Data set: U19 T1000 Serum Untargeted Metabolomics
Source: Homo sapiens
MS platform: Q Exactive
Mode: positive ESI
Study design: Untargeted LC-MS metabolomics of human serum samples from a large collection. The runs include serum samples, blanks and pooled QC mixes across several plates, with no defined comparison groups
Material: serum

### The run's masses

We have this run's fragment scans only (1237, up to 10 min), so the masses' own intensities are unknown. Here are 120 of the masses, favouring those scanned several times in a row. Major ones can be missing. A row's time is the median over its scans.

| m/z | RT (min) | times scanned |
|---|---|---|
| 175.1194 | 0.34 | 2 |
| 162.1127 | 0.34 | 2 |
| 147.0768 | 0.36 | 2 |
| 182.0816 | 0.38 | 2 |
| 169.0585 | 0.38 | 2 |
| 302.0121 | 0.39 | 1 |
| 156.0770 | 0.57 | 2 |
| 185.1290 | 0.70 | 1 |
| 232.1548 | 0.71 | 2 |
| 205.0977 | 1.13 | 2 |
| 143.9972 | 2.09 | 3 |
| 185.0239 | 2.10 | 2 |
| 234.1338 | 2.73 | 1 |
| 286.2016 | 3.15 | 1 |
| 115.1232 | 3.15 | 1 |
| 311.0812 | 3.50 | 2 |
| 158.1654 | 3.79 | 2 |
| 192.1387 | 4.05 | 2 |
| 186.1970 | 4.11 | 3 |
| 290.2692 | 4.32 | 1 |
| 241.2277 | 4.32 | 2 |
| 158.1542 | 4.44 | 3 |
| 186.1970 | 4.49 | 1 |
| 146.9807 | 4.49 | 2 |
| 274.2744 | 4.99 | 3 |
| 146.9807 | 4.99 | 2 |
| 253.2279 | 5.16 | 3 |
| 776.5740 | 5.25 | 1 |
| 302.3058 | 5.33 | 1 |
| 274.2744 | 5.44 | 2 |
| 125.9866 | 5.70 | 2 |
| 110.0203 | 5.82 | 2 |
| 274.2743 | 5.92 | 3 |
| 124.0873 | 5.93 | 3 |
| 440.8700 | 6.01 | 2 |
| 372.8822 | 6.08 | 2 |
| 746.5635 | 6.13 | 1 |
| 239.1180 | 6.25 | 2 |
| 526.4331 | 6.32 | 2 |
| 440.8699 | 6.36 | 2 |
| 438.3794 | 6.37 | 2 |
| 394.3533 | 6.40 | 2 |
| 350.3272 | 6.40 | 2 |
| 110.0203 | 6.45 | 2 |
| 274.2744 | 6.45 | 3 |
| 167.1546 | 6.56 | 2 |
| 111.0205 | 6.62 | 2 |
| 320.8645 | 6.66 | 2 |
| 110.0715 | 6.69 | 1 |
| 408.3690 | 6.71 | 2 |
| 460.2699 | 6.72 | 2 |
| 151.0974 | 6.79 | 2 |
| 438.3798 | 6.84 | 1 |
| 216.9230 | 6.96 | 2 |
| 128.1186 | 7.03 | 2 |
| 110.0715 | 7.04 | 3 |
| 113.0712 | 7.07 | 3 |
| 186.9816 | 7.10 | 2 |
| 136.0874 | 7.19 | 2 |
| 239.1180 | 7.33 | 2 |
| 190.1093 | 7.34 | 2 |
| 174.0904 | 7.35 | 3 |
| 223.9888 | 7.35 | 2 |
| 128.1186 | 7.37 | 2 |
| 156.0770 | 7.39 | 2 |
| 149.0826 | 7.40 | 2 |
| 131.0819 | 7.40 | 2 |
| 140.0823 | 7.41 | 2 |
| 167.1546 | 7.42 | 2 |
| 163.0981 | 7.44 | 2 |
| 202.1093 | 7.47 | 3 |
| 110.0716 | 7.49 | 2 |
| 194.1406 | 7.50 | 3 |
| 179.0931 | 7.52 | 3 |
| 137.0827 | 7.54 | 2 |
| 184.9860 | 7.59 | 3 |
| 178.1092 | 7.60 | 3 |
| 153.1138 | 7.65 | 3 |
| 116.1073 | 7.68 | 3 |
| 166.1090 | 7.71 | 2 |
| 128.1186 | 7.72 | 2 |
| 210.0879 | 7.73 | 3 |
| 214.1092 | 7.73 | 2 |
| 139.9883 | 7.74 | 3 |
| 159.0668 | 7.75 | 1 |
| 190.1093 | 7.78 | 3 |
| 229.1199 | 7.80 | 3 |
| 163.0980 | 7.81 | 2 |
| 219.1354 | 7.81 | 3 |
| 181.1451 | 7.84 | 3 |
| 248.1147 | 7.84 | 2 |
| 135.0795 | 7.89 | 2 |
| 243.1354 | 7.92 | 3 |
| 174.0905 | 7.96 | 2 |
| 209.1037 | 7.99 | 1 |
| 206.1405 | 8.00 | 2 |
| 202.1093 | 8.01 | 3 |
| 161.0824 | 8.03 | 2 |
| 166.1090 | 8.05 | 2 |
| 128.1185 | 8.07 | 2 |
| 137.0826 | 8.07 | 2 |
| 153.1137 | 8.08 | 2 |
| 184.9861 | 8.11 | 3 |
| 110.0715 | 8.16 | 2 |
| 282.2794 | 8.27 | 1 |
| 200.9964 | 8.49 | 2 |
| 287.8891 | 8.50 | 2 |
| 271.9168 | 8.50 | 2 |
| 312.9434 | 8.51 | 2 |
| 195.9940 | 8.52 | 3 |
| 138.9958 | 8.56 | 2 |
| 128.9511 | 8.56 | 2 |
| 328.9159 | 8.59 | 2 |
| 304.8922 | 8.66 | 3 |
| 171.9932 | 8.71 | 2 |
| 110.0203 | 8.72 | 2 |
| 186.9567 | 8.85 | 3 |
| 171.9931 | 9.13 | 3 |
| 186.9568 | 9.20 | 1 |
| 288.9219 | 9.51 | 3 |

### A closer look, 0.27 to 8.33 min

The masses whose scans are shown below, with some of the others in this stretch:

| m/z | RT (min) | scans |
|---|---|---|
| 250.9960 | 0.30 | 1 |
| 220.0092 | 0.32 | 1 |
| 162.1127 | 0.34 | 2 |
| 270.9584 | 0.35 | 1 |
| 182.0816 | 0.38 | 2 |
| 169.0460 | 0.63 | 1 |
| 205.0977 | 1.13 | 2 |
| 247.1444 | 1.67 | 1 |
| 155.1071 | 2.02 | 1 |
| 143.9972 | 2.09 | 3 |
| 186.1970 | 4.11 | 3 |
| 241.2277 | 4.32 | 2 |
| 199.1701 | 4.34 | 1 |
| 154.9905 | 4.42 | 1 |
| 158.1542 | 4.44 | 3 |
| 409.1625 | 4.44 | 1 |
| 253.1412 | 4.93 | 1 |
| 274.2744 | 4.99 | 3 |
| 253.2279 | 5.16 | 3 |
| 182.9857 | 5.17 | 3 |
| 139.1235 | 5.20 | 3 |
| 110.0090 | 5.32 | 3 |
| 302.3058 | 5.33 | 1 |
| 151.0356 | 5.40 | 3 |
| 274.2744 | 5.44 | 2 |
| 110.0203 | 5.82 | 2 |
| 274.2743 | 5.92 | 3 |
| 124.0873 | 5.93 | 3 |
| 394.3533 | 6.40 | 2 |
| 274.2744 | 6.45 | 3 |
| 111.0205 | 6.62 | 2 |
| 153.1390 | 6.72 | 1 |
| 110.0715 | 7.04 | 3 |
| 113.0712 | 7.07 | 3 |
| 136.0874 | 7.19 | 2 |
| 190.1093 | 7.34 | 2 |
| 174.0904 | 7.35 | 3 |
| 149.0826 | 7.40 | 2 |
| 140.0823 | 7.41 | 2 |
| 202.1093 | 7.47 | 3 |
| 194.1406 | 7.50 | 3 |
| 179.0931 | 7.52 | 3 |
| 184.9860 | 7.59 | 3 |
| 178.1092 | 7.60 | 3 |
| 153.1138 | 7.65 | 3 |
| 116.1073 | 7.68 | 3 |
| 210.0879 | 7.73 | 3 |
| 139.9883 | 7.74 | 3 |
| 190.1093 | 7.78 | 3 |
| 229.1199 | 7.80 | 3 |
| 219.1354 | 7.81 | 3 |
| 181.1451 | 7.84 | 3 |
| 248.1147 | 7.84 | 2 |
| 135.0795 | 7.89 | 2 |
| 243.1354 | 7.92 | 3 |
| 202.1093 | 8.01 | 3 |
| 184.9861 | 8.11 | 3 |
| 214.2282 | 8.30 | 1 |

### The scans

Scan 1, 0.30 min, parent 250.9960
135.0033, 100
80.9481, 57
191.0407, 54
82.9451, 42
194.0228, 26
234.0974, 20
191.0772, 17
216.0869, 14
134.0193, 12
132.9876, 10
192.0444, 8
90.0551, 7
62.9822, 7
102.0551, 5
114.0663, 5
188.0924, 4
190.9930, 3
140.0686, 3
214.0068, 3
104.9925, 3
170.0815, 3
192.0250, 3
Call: No confident formula. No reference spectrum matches.

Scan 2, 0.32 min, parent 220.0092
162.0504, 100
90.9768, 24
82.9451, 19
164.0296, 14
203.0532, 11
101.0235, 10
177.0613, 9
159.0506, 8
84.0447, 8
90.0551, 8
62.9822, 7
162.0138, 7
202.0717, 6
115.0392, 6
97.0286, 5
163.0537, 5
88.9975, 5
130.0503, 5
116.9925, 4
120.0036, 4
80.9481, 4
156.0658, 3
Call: No confident formula. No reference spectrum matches.

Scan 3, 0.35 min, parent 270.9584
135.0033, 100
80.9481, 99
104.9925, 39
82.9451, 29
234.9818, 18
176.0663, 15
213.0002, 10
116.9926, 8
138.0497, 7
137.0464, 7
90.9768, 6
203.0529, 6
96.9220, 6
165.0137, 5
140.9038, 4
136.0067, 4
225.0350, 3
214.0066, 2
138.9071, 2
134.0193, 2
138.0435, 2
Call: Neutral losses: HCl to 234.9818. No confident formula. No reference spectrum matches.

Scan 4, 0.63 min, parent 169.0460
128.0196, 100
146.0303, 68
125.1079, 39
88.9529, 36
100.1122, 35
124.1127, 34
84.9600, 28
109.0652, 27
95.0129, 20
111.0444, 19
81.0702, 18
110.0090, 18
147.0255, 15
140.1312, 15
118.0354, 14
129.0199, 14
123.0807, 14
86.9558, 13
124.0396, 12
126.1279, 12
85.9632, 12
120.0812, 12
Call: No confident formula. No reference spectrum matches.

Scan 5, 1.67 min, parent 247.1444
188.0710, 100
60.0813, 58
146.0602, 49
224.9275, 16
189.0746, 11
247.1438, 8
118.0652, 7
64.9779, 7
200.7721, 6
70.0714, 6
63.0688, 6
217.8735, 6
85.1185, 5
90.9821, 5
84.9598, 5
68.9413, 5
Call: Ion formula probably C14H19N2O2+. This ion alone may not settle the call.
Peak formulas, by exact mass:
60.0813 C3H10N+
118.0652 C8H8N+
146.0602 C9H8NO+
188.0710 C11H10NO2+
247.1438 C14H19N2O2+ precursor

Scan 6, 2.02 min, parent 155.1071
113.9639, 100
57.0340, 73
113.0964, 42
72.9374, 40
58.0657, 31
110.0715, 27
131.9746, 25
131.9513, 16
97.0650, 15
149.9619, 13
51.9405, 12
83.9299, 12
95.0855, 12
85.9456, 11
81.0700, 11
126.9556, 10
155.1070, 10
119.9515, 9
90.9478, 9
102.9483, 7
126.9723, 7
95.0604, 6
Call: Ion formula probably C9H15O2+. Much of the strong signal is not assigned to this ion.

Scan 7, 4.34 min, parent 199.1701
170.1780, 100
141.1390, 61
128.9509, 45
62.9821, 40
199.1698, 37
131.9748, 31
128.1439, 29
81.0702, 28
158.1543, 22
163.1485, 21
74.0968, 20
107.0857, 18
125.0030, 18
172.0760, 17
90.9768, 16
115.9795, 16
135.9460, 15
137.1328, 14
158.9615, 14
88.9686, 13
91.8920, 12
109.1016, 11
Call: Ion formula probably C12H23O2+. Much of the strong signal is not assigned to this ion.

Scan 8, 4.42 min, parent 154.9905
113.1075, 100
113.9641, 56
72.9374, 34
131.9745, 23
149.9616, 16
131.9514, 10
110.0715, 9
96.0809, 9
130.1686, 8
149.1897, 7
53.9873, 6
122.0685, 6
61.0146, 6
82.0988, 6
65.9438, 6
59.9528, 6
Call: Reads as inorganic or metal-containing ion.

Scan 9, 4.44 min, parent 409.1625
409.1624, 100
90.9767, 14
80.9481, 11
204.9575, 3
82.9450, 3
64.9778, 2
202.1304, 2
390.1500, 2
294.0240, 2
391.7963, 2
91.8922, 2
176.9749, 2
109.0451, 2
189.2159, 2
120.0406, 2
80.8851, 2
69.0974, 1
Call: Ion formula probably C22H26NaO6+. This ion alone may not settle the call.

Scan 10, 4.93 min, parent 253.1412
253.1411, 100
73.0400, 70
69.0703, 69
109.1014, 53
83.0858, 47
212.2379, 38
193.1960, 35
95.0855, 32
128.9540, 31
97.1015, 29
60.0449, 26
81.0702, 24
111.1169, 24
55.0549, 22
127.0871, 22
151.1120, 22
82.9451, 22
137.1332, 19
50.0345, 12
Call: C12H22NaO4+; most likely C12H22O4 as [M+Na]+. No structure assigned. This scan alone may not settle the call.
Peak formulas, by exact mass:
55.0549 C4H7+
69.0703 C5H9+
81.0702 C6H9+
83.0858 C6H11+
95.0855 C7H11+
97.1015 C7H13+
109.1014 C8H13+
111.1169 C8H15+
137.1332 C10H17+
151.1120 C10H15O+
253.1411 C12H22NaO4+ precursor

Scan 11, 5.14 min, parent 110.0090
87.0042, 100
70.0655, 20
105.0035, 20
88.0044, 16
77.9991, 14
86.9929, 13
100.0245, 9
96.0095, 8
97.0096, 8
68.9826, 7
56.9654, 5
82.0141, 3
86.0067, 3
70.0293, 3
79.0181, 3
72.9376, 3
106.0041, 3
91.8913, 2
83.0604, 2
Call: Probably not a sample metabolite as such: magnesium adduct ion, MgC3H4NO2+.

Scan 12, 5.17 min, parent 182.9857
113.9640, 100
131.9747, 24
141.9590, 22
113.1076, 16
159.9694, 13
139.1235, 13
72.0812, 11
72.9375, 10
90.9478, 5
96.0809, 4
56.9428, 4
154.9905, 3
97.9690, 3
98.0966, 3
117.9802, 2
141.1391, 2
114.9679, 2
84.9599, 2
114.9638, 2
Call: Reads as inorganic or metal-containing ion.

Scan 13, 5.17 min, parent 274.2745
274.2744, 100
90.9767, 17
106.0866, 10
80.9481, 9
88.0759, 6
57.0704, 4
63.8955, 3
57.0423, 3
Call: Composition C16H36NO2+; not identified further.

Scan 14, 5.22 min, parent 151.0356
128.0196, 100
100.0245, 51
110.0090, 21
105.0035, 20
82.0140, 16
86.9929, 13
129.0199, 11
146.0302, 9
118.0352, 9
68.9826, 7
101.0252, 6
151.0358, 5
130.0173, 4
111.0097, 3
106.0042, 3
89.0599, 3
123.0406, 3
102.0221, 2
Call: Probably not a sample metabolite as such: magnesium adduct ion, MgC5H7N2O2+.

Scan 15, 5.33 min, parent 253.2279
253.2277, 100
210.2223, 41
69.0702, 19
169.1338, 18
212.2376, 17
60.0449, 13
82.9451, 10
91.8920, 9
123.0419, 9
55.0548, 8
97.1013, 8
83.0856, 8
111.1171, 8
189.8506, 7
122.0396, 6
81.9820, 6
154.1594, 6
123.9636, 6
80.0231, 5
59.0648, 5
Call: C15H29N2O+; most likely C15H28N2O as [M+H]+. No structure assigned. This scan alone may not settle the call.
Structure candidates for C15H28N2O [M+H]+, most likely first:
14% bis(4-ethylpiperidin-1-yl)methanone, CCC1CCN(C(=O)N2CCC(CC)CC2)CC1
13% bis(3-ethylpiperidin-1-yl)methanone, CCC1CCCN(C(=O)N2CCCC(CC)C2)C1
3% CC(C)C=C1CCCCC1N(C)C(=O)NC(C)C
70% none of these
Peak formulas, by exact mass:
55.0548 C4H7+
60.0449 C2H6NO+
69.0702 C5H9+
83.0856 C6H11+
97.1013 C7H13+
111.1171 C8H15+
154.1594 C10H20N+
169.1338 C9H17N2O+
210.2223 C14H28N+
253.2277 C15H29N2O+ precursor

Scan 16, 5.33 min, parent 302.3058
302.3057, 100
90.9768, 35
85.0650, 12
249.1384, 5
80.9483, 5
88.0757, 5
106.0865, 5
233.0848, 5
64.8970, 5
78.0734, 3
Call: Ion formula probably C18H40NO2+.

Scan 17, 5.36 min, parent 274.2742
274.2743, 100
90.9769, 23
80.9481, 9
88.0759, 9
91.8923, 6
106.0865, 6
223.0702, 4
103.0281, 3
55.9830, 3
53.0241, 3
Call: Composition C16H36NO2+; not identified further.

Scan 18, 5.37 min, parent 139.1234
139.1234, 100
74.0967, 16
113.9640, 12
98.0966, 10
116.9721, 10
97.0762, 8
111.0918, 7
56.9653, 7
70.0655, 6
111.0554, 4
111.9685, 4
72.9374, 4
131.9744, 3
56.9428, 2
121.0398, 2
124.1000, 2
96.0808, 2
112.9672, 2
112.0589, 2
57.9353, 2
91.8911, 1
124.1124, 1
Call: Ion formula probably C8H15N2+. This scan alone may not settle the call.

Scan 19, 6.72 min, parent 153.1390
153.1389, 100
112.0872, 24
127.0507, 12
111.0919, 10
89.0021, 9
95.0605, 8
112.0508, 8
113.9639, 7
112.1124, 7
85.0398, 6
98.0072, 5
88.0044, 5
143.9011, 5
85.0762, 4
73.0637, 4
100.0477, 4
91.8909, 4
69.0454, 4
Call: Composition C9H17N2+; not identified further. This scan alone may not settle the call.

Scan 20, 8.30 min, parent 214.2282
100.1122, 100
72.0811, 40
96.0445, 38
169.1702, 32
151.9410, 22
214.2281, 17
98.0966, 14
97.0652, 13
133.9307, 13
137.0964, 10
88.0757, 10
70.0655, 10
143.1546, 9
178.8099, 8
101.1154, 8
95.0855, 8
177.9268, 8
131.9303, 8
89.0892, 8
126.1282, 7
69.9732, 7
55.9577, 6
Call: C12H28N3+; most likely C12H27N3 as [M+H]+. No structure assigned.
Peak formulas, by exact mass:
70.0655 C4H8N+
72.0811 C4H10N+
95.0855 C7H11+
98.0966 C6H12N+
100.1122 C6H14N+
126.1282 C8H16N+
143.1546 C8H19N2+
169.1702 C10H21N2+
214.2281 C12H28N3+ precursor

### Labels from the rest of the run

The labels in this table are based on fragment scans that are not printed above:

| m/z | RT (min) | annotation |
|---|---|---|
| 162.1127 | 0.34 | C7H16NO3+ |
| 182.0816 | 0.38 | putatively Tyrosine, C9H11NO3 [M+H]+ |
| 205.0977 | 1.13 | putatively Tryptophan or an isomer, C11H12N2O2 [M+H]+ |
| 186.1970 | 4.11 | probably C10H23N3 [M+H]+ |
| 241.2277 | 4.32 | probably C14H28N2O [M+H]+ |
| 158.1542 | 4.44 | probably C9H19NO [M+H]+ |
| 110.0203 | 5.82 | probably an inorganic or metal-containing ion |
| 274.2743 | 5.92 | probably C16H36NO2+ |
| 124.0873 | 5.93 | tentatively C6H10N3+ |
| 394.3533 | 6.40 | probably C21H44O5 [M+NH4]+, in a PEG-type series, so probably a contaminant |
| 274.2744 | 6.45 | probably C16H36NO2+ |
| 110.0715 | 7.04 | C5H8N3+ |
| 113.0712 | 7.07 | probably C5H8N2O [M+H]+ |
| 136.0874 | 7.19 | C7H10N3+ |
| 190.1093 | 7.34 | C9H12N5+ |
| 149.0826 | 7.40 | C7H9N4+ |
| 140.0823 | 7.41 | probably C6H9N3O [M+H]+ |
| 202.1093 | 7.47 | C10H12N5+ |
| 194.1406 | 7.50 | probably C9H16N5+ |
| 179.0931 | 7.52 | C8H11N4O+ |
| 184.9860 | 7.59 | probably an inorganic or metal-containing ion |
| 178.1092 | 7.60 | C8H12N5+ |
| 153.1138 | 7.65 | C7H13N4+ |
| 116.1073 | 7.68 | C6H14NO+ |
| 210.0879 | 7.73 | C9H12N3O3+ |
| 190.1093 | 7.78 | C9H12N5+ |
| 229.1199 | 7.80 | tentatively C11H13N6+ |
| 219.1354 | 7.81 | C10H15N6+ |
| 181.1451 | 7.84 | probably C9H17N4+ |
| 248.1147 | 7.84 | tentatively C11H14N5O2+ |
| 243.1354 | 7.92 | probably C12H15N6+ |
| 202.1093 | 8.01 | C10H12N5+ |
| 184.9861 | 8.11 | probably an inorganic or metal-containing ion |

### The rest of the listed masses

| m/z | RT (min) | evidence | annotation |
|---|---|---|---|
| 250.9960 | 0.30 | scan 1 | unknown |
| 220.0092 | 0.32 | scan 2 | unknown |
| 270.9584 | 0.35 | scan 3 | unknown |
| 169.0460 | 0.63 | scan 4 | unknown |
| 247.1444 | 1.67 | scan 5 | tentatively C14H19N2O2+ |
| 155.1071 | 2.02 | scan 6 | tentatively C9H15O2+ (the spectrum may be mixed) |
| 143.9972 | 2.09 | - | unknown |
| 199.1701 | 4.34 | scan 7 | tentatively C12H23O2+ (the spectrum may be mixed) |
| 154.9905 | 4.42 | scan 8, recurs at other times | probably an inorganic or metal-containing ion (perhaps background, or a peak's tail) |
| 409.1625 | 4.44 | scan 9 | tentatively C22H26NaO6+ |
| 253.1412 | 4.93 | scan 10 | probably C12H22O4 [M+Na]+ |
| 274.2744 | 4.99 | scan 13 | probably C16H36NO2+ |
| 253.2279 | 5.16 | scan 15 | probably C15H28N2O [M+H]+ |
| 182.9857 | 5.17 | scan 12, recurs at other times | probably an inorganic or metal-containing ion (perhaps background, or a peak's tail) |
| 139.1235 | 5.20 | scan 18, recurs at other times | tentatively C8H15N2+ (perhaps background, or a peak's tail) |
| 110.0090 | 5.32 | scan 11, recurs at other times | probably a magnesium adduct ion (perhaps background, or a peak's tail) |
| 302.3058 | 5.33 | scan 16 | tentatively C18H40NO2+ |
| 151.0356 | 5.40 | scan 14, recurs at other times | probably a magnesium adduct ion (perhaps background, or a peak's tail) |
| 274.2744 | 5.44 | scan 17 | probably C16H36NO2+ |
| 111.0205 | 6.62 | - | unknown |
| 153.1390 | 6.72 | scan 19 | probably C9H17N2+ |
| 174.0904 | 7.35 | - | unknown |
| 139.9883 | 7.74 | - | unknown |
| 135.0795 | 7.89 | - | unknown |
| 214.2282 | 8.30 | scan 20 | probably C12H27N3 [M+H]+ |